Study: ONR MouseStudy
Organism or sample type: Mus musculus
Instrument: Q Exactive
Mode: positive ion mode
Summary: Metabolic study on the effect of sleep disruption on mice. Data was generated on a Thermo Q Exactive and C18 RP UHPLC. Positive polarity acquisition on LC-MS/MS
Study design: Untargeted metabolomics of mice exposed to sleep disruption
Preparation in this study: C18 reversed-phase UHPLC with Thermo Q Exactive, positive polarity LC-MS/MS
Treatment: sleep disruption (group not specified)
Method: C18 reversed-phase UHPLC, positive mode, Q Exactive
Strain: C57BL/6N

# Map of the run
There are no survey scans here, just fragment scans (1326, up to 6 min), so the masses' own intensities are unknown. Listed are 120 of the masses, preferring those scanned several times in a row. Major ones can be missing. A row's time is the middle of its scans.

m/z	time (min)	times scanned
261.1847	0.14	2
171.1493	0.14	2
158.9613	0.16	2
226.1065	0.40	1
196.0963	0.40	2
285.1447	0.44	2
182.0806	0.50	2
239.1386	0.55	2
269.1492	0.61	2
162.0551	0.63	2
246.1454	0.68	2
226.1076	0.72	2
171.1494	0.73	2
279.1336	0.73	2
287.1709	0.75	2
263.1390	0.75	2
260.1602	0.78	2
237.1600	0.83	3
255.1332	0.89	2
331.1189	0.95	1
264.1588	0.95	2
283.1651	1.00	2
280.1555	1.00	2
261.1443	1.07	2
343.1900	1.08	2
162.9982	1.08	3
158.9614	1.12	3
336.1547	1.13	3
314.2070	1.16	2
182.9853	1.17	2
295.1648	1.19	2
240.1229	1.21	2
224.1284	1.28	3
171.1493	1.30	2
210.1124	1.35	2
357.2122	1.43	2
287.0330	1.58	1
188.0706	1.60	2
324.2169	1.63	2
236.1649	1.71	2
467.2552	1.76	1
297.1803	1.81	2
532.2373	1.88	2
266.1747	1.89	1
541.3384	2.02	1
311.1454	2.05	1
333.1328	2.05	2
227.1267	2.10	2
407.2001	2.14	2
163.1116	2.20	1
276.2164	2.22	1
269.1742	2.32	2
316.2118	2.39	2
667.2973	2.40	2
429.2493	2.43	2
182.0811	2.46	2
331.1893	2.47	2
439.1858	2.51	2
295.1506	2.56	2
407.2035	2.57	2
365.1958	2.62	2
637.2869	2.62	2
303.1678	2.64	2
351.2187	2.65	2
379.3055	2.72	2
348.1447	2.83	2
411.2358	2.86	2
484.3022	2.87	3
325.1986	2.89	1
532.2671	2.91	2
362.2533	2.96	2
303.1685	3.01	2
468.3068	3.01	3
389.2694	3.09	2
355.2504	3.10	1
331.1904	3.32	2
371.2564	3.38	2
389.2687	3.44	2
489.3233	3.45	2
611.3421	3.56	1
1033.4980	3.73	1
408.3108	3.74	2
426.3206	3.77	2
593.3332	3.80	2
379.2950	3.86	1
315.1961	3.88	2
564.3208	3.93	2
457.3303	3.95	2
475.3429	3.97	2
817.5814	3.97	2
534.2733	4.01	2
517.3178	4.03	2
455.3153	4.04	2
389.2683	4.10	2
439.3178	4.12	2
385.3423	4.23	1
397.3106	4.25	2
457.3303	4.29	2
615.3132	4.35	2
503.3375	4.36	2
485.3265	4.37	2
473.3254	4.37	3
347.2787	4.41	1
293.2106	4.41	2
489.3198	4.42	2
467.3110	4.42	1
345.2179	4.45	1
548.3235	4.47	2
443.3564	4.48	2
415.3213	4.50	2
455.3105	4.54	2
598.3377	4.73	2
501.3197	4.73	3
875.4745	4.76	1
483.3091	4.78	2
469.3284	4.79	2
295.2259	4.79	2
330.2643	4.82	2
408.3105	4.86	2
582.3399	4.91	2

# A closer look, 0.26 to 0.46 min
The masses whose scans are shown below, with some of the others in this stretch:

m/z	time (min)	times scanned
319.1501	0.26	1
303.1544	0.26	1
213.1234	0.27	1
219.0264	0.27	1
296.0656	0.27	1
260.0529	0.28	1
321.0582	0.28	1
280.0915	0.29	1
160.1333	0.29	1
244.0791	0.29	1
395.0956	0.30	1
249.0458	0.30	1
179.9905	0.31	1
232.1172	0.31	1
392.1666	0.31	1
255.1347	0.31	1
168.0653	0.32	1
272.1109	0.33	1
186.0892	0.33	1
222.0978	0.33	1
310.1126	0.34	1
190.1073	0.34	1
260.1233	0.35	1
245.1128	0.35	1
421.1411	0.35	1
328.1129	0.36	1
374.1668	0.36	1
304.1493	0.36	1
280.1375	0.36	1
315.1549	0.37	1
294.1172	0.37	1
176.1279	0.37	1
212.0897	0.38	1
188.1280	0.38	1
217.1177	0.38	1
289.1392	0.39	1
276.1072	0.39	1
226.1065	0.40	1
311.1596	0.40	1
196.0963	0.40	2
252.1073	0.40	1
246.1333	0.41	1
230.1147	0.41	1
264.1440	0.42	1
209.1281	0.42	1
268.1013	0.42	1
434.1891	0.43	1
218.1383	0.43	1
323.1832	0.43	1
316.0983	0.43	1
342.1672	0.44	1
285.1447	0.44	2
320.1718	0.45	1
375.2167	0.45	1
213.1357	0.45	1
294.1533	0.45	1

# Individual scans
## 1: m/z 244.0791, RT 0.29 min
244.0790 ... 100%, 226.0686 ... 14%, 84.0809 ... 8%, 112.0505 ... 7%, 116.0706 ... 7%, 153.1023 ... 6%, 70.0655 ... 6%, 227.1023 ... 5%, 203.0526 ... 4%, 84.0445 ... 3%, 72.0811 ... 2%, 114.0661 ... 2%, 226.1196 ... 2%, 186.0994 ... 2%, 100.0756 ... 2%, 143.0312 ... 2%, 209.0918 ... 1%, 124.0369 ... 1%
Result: C8H15NNaO6+; most likely C8H15NO6 as [M+Na]+. No structure assigned. Estimated probability 0.83.
Chance of each structure for C8H15NO6 [M+Na]+: N-acetylglucosamine, CC(=O)NC1C(O)OC(CO)C(O)C1O: 0.25; CN(C=O)C1C(O)OC(CO)C(O)C1O: 0.14; N-Acetyl-D-Mannosamine, CC(=O)NC(C=O)C(O)C(O)C(O)CO: 0.09; something else: 0.52
Peak formulas, by exact mass: 244.0790 = C8H15NNaO6+ precursor; 226.0686 = C8H13NNaO5+; 203.0526 = C6H12NaO6+; 143.0312 = C4H8NaO4+; 124.0369 = C4H7NNaO2+; 116.0706 = C5H10NO2+; 100.0756 = C5H10NO+; 84.0809 = C5H10N+; 84.0445 = C4H6NO+; 72.0811 = C4H10N+; 70.0655 = C4H8N+

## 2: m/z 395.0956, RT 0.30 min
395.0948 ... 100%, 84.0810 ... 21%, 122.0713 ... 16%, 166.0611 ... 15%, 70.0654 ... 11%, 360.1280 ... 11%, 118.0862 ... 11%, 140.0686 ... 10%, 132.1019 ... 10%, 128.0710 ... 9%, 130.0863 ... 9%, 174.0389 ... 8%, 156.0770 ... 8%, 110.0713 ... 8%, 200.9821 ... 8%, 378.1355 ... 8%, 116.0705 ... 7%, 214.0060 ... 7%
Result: Small ions: 132.1019 C6H14NO2+, 130.0863 C6H12NO2+, 128.0710 C6H10NO2+, 118.0862 C5H12NO2+, 116.0705 C5H10NO2+, 110.0713 C5H8N3+, 84.0810 C5H10N+, 70.0654 C4H8N+. Candidate ion formulas, none certain: C12H20N4O9P+ 0.24.

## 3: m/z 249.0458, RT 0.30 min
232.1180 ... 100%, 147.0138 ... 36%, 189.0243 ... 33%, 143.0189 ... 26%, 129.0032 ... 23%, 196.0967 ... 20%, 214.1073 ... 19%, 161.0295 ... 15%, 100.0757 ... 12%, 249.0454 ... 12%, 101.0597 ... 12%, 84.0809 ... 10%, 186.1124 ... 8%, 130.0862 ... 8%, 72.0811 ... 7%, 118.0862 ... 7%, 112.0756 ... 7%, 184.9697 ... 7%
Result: Losses from the precursor: C2H4O2 to 189.0243.

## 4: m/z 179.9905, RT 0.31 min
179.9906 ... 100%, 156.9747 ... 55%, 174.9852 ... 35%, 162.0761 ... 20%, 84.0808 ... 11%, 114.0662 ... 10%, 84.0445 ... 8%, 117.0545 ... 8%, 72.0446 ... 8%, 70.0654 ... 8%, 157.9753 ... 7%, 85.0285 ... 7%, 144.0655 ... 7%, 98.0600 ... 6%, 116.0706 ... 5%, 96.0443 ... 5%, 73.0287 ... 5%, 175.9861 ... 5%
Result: Not annotated.

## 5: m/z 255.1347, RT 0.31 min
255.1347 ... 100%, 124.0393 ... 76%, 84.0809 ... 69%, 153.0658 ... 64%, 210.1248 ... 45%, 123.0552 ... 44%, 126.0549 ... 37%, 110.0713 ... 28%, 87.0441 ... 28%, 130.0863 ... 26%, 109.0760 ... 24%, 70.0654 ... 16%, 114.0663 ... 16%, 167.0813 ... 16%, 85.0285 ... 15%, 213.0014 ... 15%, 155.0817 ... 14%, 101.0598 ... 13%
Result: Tentative composition C12H19N2O4+. This scan alone may not settle the call. Estimated probability 0.65.
Peak formulas, by exact mass: 255.1347 = C12H19N2O4+ precursor; 167.0813 = C8H11N2O2+; 155.0817 = C7H11N2O2+; 153.0658 = C7H9N2O2+; 130.0863 = C6H12NO2+; 126.0549 = C6H8NO2+; 124.0393 = C6H6NO2+; 123.0552 = C6H7N2O+; 109.0760 = C6H9N2+; 101.0598 = C5H9O2+; 87.0441 = C4H7O2+; 85.0285 = C4H5O2+; 84.0809 = C5H10N+; 70.0654 = C4H8N+

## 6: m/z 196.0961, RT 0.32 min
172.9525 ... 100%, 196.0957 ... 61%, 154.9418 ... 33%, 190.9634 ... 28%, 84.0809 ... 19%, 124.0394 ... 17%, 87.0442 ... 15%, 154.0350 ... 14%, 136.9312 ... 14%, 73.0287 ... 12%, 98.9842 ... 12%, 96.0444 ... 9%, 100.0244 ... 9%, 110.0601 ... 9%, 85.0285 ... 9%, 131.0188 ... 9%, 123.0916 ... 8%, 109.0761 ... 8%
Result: Tentative composition C10H14NO3+. This scan alone may not settle the call.

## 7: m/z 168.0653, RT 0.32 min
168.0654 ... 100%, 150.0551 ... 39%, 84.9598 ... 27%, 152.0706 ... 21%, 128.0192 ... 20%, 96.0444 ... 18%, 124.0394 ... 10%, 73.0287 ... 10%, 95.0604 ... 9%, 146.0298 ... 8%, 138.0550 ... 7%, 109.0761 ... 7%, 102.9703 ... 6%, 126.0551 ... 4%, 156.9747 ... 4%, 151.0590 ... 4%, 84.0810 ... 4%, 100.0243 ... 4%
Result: Composition C8H10NO3+; not identified further.

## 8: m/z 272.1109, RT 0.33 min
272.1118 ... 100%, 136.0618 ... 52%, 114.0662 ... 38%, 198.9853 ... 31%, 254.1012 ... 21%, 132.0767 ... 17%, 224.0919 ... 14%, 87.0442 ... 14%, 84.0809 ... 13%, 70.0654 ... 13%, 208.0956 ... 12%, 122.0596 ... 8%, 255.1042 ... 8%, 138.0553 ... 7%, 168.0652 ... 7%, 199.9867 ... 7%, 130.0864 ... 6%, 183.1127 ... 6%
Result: Tentative composition C10H19NNaO6+. Another ion of the same compound would help confirm this.

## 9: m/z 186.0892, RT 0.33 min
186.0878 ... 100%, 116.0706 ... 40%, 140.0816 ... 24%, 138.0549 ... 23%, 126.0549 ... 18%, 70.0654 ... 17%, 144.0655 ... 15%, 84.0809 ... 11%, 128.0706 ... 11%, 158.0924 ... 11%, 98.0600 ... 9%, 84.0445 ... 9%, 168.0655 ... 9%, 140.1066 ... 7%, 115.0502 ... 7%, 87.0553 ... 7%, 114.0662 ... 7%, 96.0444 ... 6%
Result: C7H12N3O3+; most likely C7H11N3O3 as [M+H]+. No structure assigned. Estimated probability 0.88.
Peak formulas, by exact mass: 186.0878 = C7H12N3O3+ precursor; 158.0924 = C6H12N3O2+; 144.0655 = C6H10NO3+; 140.0816 = C6H10N3O+; 128.0706 = C6H10NO2+; 126.0549 = C6H8NO2+; 116.0706 = C5H10NO2+; 115.0502 = C4H7N2O2+; 114.0662 = C4H8N3O+; 98.0600 = C5H8NO+; 96.0444 = C5H6NO+; 87.0553 = C3H7N2O+; 84.0809 = C5H10N+; 84.0445 = C4H6NO+; 70.0654 = C4H8N+

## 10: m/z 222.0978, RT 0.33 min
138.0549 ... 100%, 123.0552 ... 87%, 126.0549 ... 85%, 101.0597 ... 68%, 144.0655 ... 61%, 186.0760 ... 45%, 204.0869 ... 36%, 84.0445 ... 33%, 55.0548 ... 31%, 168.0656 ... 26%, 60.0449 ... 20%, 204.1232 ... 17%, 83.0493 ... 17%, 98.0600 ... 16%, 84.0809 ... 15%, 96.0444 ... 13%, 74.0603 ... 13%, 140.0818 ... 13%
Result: Elutes with scan 1, and the two masses fit one molecule, C8H15NO6, as [M+Na]+ there and [M+H]+ here. So this ion is probably C8H16NO6+.
Chance of each structure for C8H15NO6 [M+H]+: N-Acetyl-D-Mannosamine, CC(=O)NC(C=O)C(O)C(O)C(O)CO: 0.11; N-acetylglucosamine, CC(=O)NC1C(O)OC(CO)C(O)C1O: 0.10; CN(C=O)C1C(O)OC(CO)C(O)C1O: 0.07; something else: 0.72
Peak formulas, by exact mass: 204.0869 = C8H14NO5+; 186.0760 = C8H12NO4+; 168.0656 = C8H10NO3+; 144.0655 = C6H10NO3+; 138.0549 = C7H8NO2+; 126.0549 = C6H8NO2+; 101.0597 = C5H9O2+; 98.0600 = C5H8NO+; 96.0444 = C5H6NO+; 84.0809 = C5H10N+; 84.0445 = C4H6NO+; 83.0493 = C5H7O+; 74.0603 = C3H8NO+; 60.0449 = C2H6NO+; 55.0548 = C4H7+

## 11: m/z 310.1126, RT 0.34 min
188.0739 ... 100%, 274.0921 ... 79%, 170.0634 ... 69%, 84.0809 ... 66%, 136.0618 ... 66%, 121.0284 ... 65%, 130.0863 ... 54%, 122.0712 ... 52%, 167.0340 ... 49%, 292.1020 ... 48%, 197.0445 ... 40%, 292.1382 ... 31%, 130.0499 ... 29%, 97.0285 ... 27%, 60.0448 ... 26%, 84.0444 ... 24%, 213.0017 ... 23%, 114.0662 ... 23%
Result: Composition C11H20NO9+; not identified further. Estimated probability 1.00.
Peak formulas, by exact mass: 292.1020 = C11H18NO8+; 274.0921 = C11H16NO7+; 197.0445 = C9H9O5+; 167.0340 = C8H7O4+; 130.0863 = C6H12NO2+; 130.0499 = C5H8NO3+; 121.0284 = C7H5O2+; 97.0285 = C5H5O2+; 84.0809 = C5H10N+; 84.0444 = C4H6NO+; 60.0448 = C2H6NO+

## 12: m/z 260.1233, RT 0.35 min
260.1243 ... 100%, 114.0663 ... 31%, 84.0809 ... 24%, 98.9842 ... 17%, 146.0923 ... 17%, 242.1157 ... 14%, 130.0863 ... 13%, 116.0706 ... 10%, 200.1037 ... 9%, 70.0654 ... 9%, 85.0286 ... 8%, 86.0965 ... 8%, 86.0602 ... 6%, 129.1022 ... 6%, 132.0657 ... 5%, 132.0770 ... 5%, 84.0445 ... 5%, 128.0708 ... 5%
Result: Tentative composition C10H18N3O5+. Estimated probability 0.70.
Peak formulas, by exact mass: 260.1243 = C10H18N3O5+ precursor; 200.1037 = C8H14N3O3+; 146.0923 = C5H12N3O2+; 132.0770 = C4H10N3O2+; 132.0657 = C5H10NO3+; 130.0863 = C6H12NO2+; 129.1022 = C6H13N2O+; 128.0708 = C6H10NO2+; 114.0663 = C4H8N3O+; 86.0965 = C5H12N+; 86.0602 = C4H8NO+; 85.0286 = C4H5O2+; 84.0809 = C5H10N+; 84.0445 = C4H6NO+; 70.0654 = C4H8N+

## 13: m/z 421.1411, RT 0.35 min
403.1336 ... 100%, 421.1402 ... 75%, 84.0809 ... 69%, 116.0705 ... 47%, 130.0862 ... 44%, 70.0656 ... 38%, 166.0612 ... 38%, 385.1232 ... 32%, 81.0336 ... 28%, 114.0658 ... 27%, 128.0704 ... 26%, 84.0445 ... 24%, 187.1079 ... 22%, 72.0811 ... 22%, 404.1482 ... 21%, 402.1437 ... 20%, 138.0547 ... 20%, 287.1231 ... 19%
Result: Small ions: 116.0705 C5H10NO2+, 114.0658 C4H8N3O+, 84.0809 C5H10N+, 84.0445 C4H6NO+, 81.0336 C5H5O+, 72.0811 C4H10N+, 70.0656 C4H8N+.

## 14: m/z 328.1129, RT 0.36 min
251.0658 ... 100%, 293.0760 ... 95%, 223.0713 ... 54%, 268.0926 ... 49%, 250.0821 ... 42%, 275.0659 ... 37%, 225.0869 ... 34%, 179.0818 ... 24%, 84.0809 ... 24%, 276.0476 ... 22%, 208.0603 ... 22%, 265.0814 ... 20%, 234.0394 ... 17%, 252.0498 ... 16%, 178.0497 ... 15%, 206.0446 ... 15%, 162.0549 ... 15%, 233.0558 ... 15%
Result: Likely metal adduct ion. Estimated probability 0.56.

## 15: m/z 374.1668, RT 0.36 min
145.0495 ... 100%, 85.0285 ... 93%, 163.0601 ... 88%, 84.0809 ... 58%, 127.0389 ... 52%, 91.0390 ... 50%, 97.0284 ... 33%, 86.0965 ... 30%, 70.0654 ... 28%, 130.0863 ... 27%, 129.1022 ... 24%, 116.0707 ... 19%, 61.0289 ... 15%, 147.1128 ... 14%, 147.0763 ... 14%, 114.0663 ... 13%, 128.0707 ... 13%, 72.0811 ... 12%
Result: Small ions: 147.1128 C6H15N2O2+, 147.0763 C5H11N2O3+, 130.0863 C6H12NO2+, 128.0707 C6H10NO2+, 116.0707 C5H10NO2+, 97.0284 C5H5O2+, 91.0390 C3H7O3+, 86.0965 C5H12N+, 85.0285 C4H5O2+, 84.0809 C5H10N+, 72.0811 C4H10N+, 70.0654 C4H8N+, 61.0289 C2H5O2+.

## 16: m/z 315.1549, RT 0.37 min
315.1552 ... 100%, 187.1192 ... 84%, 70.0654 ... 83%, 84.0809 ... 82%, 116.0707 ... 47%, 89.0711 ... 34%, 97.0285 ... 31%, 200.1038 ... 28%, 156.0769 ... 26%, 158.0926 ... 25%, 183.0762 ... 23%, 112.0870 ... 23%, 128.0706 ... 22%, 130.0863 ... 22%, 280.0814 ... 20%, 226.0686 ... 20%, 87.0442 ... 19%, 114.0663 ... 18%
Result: Tentative composition C14H23N2O6+. Another ion of the same compound would help confirm this. Estimated probability 0.64.
Peak formulas, by exact mass: 315.1552 = C14H23N2O6+ precursor; 183.0762 = C8H11N2O3+; 130.0863 = C6H12NO2+; 128.0706 = C6H10NO2+; 116.0707 = C5H10NO2+; 97.0285 = C5H5O2+; 89.0711 = C3H9N2O+; 87.0442 = C4H7O2+; 84.0809 = C5H10N+; 70.0654 = C4H8N+

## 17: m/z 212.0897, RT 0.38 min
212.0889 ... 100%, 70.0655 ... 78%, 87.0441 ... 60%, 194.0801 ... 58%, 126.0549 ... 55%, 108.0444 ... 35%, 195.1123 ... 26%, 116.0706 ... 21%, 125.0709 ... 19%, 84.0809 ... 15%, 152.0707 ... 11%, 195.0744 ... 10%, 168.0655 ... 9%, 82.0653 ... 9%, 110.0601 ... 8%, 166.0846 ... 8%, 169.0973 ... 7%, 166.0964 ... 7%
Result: C8H15NNaO4+; most likely C8H15NO4 as [M+Na]+. No structure assigned. Another ion of the same compound would help confirm this. Estimated probability 0.80.
Peak formulas, by exact mass: 212.0889 = C8H15NNaO4+ precursor; 166.0846 = C7H13NNaO2+; 152.0707 = C8H10NO2+; 126.0549 = C6H8NO2+; 116.0706 = C5H10NO2+; 110.0601 = C6H8NO+; 108.0444 = C6H6NO+; 87.0441 = C4H7O2+; 84.0809 = C5H10N+; 82.0653 = C5H8N+; 70.0655 = C4H8N+

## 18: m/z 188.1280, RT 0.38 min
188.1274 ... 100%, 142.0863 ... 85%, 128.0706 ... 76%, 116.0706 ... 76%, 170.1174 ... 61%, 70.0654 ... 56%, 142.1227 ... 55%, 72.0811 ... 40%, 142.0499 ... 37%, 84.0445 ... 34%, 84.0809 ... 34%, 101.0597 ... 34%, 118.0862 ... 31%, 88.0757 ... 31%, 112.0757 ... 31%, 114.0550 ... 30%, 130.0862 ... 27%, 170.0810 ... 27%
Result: C9H18NO3+; most likely C9H17NO3 as [M+H]+. No structure assigned. Estimated probability 0.77.
Peak formulas, by exact mass: 188.1274 = C9H18NO3+ precursor; 170.1174 = C9H16NO2+; 142.1227 = C8H16NO+; 142.0863 = C7H12NO2+; 130.0862 = C6H12NO2+; 128.0706 = C6H10NO2+; 118.0862 = C5H12NO2+; 116.0706 = C5H10NO2+; 114.0550 = C5H8NO2+; 112.0757 = C6H10NO+; 101.0597 = C5H9O2+; 88.0757 = C4H10NO+; 84.0809 = C5H10N+; 84.0445 = C4H6NO+; 72.0811 = C4H10N+; 70.0654 = C4H8N+

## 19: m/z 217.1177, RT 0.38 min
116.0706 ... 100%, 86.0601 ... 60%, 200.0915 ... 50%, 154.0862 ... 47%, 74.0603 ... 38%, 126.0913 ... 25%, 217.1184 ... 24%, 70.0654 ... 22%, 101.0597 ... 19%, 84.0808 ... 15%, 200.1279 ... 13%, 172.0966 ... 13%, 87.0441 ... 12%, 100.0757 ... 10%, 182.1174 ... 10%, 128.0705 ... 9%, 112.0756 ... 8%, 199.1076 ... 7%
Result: C9H17N2O4+; most likely C9H16N2O4 as [M+H]+. No structure assigned. Estimated probability 0.95.
Chance of each structure for C9H16N2O4 [M+H]+: H-thr-pro-oh, CC(O)C(N)C(=O)N1CCCC1C(=O)O: 0.45; something else: 0.55
Peak formulas, by exact mass: 217.1184 = C9H17N2O4+ precursor; 200.0915 = C9H14NO4+; 199.1076 = C9H15N2O3+; 172.0966 = C8H14NO3+; 154.0862 = C8H12NO2+; 128.0705 = C6H10NO2+; 126.0913 = C7H12NO+; 116.0706 = C5H10NO2+; 112.0756 = C6H10NO+; 101.0597 = C5H9O2+; 100.0757 = C5H10NO+; 87.0441 = C4H7O2+; 86.0601 = C4H8NO+; 84.0808 = C5H10N+; 74.0603 = C3H8NO+; 70.0654 = C4H8N+

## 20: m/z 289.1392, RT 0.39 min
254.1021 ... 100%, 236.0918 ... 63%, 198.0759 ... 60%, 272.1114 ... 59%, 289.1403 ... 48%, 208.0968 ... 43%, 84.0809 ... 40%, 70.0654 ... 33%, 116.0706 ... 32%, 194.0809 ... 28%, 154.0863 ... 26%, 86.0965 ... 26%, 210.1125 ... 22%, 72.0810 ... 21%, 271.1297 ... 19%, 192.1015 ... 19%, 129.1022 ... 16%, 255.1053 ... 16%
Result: C12H21N2O6+; most likely C12H20N2O6 as [M+H]+. No structure assigned. Estimated probability 0.73.
Peak formulas, by exact mass: 289.1403 = C12H21N2O6+ precursor; 272.1114 = C12H18NO6+; 271.1297 = C12H19N2O5+; 254.1021 = C12H16NO5+; 236.0918 = C12H14NO4+; 210.1125 = C11H16NO3+; 208.0968 = C11H14NO3+; 198.0759 = C9H12NO4+; 194.0809 = C10H12NO3+; 192.1015 = C11H14NO2+; 154.0863 = C8H12NO2+; 129.1022 = C6H13N2O+; 116.0706 = C5H10NO2+; 86.0965 = C5H12N+; 84.0809 = C5H10N+; 72.0810 = C4H10N+; 70.0654 = C4H8N+

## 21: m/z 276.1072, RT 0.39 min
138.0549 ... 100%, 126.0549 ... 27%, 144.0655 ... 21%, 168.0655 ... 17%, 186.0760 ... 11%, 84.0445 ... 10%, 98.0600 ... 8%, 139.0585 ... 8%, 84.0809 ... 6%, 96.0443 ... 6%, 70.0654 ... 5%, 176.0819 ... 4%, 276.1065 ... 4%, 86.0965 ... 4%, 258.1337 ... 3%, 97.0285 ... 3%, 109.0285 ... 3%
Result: Likely N-Acetylmuramic Acid, CC(=O)NC1C(O)OC(CO)C(O)C1OC(C)C(=O)O (C11H19NO8, [M+H-H2O]+). Estimated probability 0.75.
Chance of each structure: N-Acetylmuramic Acid, CC(=O)NC1C(O)OC(CO)C(O)C1OC(C)C(=O)O as [M+H-H2O]+: 0.75; CC(O)=NC1C2OCC(O2)C(O)C1OC(C)C(=O)O as [M+H]+: 0.13; something else: 0.12
Peak formulas, by exact mass: 276.1065 = C11H18NO7+ precursor; 186.0760 = C8H12NO4+; 168.0655 = C8H10NO3+; 144.0655 = C6H10NO3+; 138.0549 = C7H8NO2+; 126.0549 = C6H8NO2+; 98.0600 = C5H8NO+; 96.0443 = C5H6NO+; 84.0809 = C5H10N+; 84.0445 = C4H6NO+; 70.0654 = C4H8N+

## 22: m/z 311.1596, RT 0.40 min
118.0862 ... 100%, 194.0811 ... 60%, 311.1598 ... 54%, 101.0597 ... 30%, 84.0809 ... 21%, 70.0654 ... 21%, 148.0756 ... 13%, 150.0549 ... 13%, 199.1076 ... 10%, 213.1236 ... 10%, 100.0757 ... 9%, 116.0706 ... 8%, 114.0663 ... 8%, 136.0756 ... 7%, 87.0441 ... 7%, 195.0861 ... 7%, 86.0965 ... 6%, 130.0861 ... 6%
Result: Tentative composition C15H23N2O5+. Another ion of the same compound would help confirm this. Estimated probability 0.58.
Peak formulas, by exact mass: 311.1598 = C15H23N2O5+ precursor; 213.1236 = C10H17N2O3+; 199.1076 = C9H15N2O3+; 194.0811 = C10H12NO3+; 150.0549 = C8H8NO2+; 148.0756 = C9H10NO+; 136.0756 = C8H10NO+; 130.0861 = C6H12NO2+; 118.0862 = C5H12NO2+; 116.0706 = C5H10NO2+; 101.0597 = C5H9O2+; 100.0757 = C5H10NO+; 87.0441 = C4H7O2+; 86.0965 = C5H12N+; 84.0809 = C5H10N+; 70.0654 = C4H8N+

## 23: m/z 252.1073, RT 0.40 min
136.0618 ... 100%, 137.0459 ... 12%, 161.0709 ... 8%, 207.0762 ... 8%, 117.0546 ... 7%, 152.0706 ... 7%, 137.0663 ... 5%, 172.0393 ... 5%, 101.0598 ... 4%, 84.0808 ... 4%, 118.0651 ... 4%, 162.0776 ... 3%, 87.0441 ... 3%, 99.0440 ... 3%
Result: [M+H]+ of C10H13N5O3; best candidate, uncertain: Deoxyadenosine, Nc1ncnc2c1ncn2C1CC(O)C(CO)O1. Estimated probability 0.68.
Chance of each structure for C10H13N5O3 [M+H]+: Deoxyadenosine, Nc1ncnc2c1ncn2C1CC(O)C(CO)O1: 0.68; something else: 0.32
Peak formulas, by exact mass: 161.0709 = C9H9N2O+; 152.0706 = C8H10NO2+; 137.0459 = C5H5N4O+; 136.0618 = C5H6N5+; 117.0546 = C5H9O3+; 101.0598 = C5H9O2+; 84.0808 = C5H10N+

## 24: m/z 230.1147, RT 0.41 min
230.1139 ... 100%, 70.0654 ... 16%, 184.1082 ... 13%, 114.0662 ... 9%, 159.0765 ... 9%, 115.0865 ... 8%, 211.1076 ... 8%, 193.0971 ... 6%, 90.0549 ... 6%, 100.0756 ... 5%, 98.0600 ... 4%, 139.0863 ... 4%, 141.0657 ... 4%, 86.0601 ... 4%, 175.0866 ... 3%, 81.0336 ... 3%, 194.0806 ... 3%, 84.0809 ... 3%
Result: C9H16N3O4+; most likely C9H15N3O4 as [M+H]+. No structure assigned. Estimated probability 0.75.
Peak formulas, by exact mass: 230.1139 = C9H16N3O4+ precursor; 184.1082 = C8H14N3O2+; 159.0765 = C6H11N2O3+; 141.0657 = C6H9N2O2+; 139.0863 = C7H11N2O+; 115.0865 = C5H11N2O+; 114.0662 = C4H8N3O+; 100.0756 = C5H10NO+; 98.0600 = C5H8NO+; 90.0549 = C3H8NO2+; 86.0601 = C4H8NO+; 84.0809 = C5H10N+; 81.0336 = C5H5O+; 70.0654 = C4H8N+

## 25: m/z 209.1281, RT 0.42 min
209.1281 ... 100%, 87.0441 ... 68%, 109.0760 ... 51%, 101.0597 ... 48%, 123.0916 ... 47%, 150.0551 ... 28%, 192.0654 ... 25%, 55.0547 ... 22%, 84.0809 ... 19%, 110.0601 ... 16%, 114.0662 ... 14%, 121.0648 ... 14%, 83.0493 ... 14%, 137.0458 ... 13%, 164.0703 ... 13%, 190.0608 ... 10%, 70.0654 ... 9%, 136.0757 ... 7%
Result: Composition C11H17N2O2+; not identified further. Estimated probability 0.97.
Peak formulas, by exact mass: 209.1281 = C11H17N2O2+ precursor; 164.0703 = C9H10NO2+; 150.0551 = C8H8NO2+; 136.0757 = C8H10NO+; 123.0916 = C7H11N2+; 121.0648 = C8H9O+; 110.0601 = C6H8NO+; 109.0760 = C6H9N2+; 101.0597 = C5H9O2+; 87.0441 = C4H7O2+; 84.0809 = C5H10N+; 83.0493 = C5H7O+; 70.0654 = C4H8N+; 55.0547 = C4H7+

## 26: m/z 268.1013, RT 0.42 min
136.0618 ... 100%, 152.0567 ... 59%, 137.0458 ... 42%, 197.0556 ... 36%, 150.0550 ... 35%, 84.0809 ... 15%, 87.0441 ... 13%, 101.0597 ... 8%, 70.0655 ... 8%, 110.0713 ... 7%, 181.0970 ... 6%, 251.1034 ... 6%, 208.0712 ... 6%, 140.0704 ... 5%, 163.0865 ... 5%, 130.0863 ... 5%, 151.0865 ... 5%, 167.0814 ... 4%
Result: Small ions: 130.0863 C6H12NO2+, 110.0713 C5H8N3+, 101.0597 C5H9O2+, 87.0441 C4H7O2+, 84.0809 C5H10N+, 70.0655 C4H8N+.

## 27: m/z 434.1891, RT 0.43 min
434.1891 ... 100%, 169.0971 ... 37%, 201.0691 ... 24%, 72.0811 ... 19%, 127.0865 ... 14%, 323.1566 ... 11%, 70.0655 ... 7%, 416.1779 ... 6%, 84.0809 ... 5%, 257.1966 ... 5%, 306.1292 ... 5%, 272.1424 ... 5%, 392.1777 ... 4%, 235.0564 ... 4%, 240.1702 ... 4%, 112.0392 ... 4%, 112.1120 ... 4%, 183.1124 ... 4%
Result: C17H32N5O4S2+; most likely C17H31N5O4S2 as [M+H]+. No structure assigned. Estimated probability 0.87. Class: Carboxylic acids and derivatives.
Peak formulas, by exact mass: 434.1891 = C17H32N5O4S2+ precursor; 416.1779 = C17H30N5O3S2+; 392.1777 = C15H30N5O3S2+; 323.1566 = C12H27N4O2S2+; 306.1292 = C12H24N3O2S2+; 272.1424 = C12H22N3O2S+; 257.1966 = C12H25N4O2+; 240.1702 = C12H22N3O2+; 183.1124 = C9H15N2O2+; 169.0971 = C8H13N2O2+; 127.0865 = C6H11N2O+; 112.1120 = C7H14N+; 112.0392 = C5H6NO2+; 84.0809 = C5H10N+; 72.0811 = C4H10N+; 70.0655 = C4H8N+

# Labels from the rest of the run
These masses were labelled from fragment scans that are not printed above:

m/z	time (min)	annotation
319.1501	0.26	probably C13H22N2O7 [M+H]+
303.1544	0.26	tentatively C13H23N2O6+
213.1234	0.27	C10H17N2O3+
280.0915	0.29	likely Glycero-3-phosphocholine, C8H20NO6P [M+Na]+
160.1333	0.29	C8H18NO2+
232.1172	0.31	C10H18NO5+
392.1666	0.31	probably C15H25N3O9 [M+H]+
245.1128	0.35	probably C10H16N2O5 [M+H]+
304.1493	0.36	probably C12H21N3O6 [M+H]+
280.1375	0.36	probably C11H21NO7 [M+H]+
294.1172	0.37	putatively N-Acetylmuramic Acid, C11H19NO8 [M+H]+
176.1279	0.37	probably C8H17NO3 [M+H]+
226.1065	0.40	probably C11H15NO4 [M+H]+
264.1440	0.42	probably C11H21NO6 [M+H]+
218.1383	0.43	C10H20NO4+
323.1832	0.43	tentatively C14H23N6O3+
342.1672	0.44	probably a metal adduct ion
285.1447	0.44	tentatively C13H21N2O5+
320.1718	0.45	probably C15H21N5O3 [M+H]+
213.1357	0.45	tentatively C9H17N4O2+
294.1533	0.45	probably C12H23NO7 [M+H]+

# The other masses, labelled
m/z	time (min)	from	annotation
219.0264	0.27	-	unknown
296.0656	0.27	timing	probably [M+K]+ of the molecule that gives 280.0915 (likely Glycero-3-phosphocholine)
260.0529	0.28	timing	probably [M+K]+ of the molecule that gives 222.0978 (C8H15NO6)
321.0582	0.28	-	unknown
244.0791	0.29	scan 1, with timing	probably [M+Na]+ of the molecule that gives 222.0978 (C8H15NO6)
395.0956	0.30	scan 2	unknown
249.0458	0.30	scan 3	unknown
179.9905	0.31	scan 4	unknown
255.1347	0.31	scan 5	tentatively C12H19N2O4+
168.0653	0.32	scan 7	probably C8H10NO3+
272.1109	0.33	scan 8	tentatively C10H19NNaO6+
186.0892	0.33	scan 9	probably C7H11N3O3 [M+H]+
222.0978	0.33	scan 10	probably C8H15NO6 [M+H]+
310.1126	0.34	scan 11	C11H20NO9+
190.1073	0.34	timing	probably [M+H]+ of the molecule that gives 212.0897 (C8H15NO4)
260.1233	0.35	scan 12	tentatively C10H18N3O5+
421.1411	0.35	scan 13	unknown
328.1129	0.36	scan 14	probably a metal adduct ion
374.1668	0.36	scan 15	unknown
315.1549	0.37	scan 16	tentatively C14H23N2O6+
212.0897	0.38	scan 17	probably C8H15NO4 [M+Na]+
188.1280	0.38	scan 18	probably C9H17NO3 [M+H]+
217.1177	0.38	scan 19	probably C9H16N2O4 [M+H]+
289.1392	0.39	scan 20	probably C12H20N2O6 [M+H]+
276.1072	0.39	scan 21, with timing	probably [M+H-H2O]+ of the molecule that gives 294.1172 (putatively N-Acetylmuramic Acid)
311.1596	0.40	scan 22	tentatively C15H23N2O5+
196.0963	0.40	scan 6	tentatively C10H14NO3+
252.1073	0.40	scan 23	tentatively Deoxyadenosine, C10H13N5O3 [M+H]+
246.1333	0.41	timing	probably [M+H-H2O]+ of the molecule that gives 264.1440 (C11H21NO6)
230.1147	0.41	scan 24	probably C9H15N3O4 [M+H]+
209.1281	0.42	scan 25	C11H17N2O2+
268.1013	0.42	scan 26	unknown
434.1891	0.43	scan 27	probably C17H31N5O4S2 [M+H]+
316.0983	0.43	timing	probably [M+Na]+ of the molecule that gives 294.1172 (putatively N-Acetylmuramic Acid)
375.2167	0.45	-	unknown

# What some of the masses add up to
- At 0.29 min, 2 masses probably come from one molecule, likely Glycero-3-phosphocholine (C8H20NO6P): 280.0915 [M+Na]+ and 296.0656 [M+K]+.
- At 0.33 min, 3 masses probably come from one molecule, C8H15NO6: 222.0978 [M+H]+, 244.0791 [M+Na]+ and 260.0529 [M+K]+.
- At 0.37 min, 3 masses probably come from one molecule, putatively N-Acetylmuramic Acid (C11H19NO8): 294.1172 [M+H]+, 316.0983 [M+Na]+ and 276.1072 [M+H-H2O]+.
- At 0.38 min, 2 masses probably come from one molecule, C8H15NO4: 212.0897 [M+Na]+ and 190.1073 [M+H]+.
- At 0.42 min, 2 masses probably come from one molecule, C11H21NO6: 264.1440 [M+H]+ and 246.1333 [M+H-H2O]+.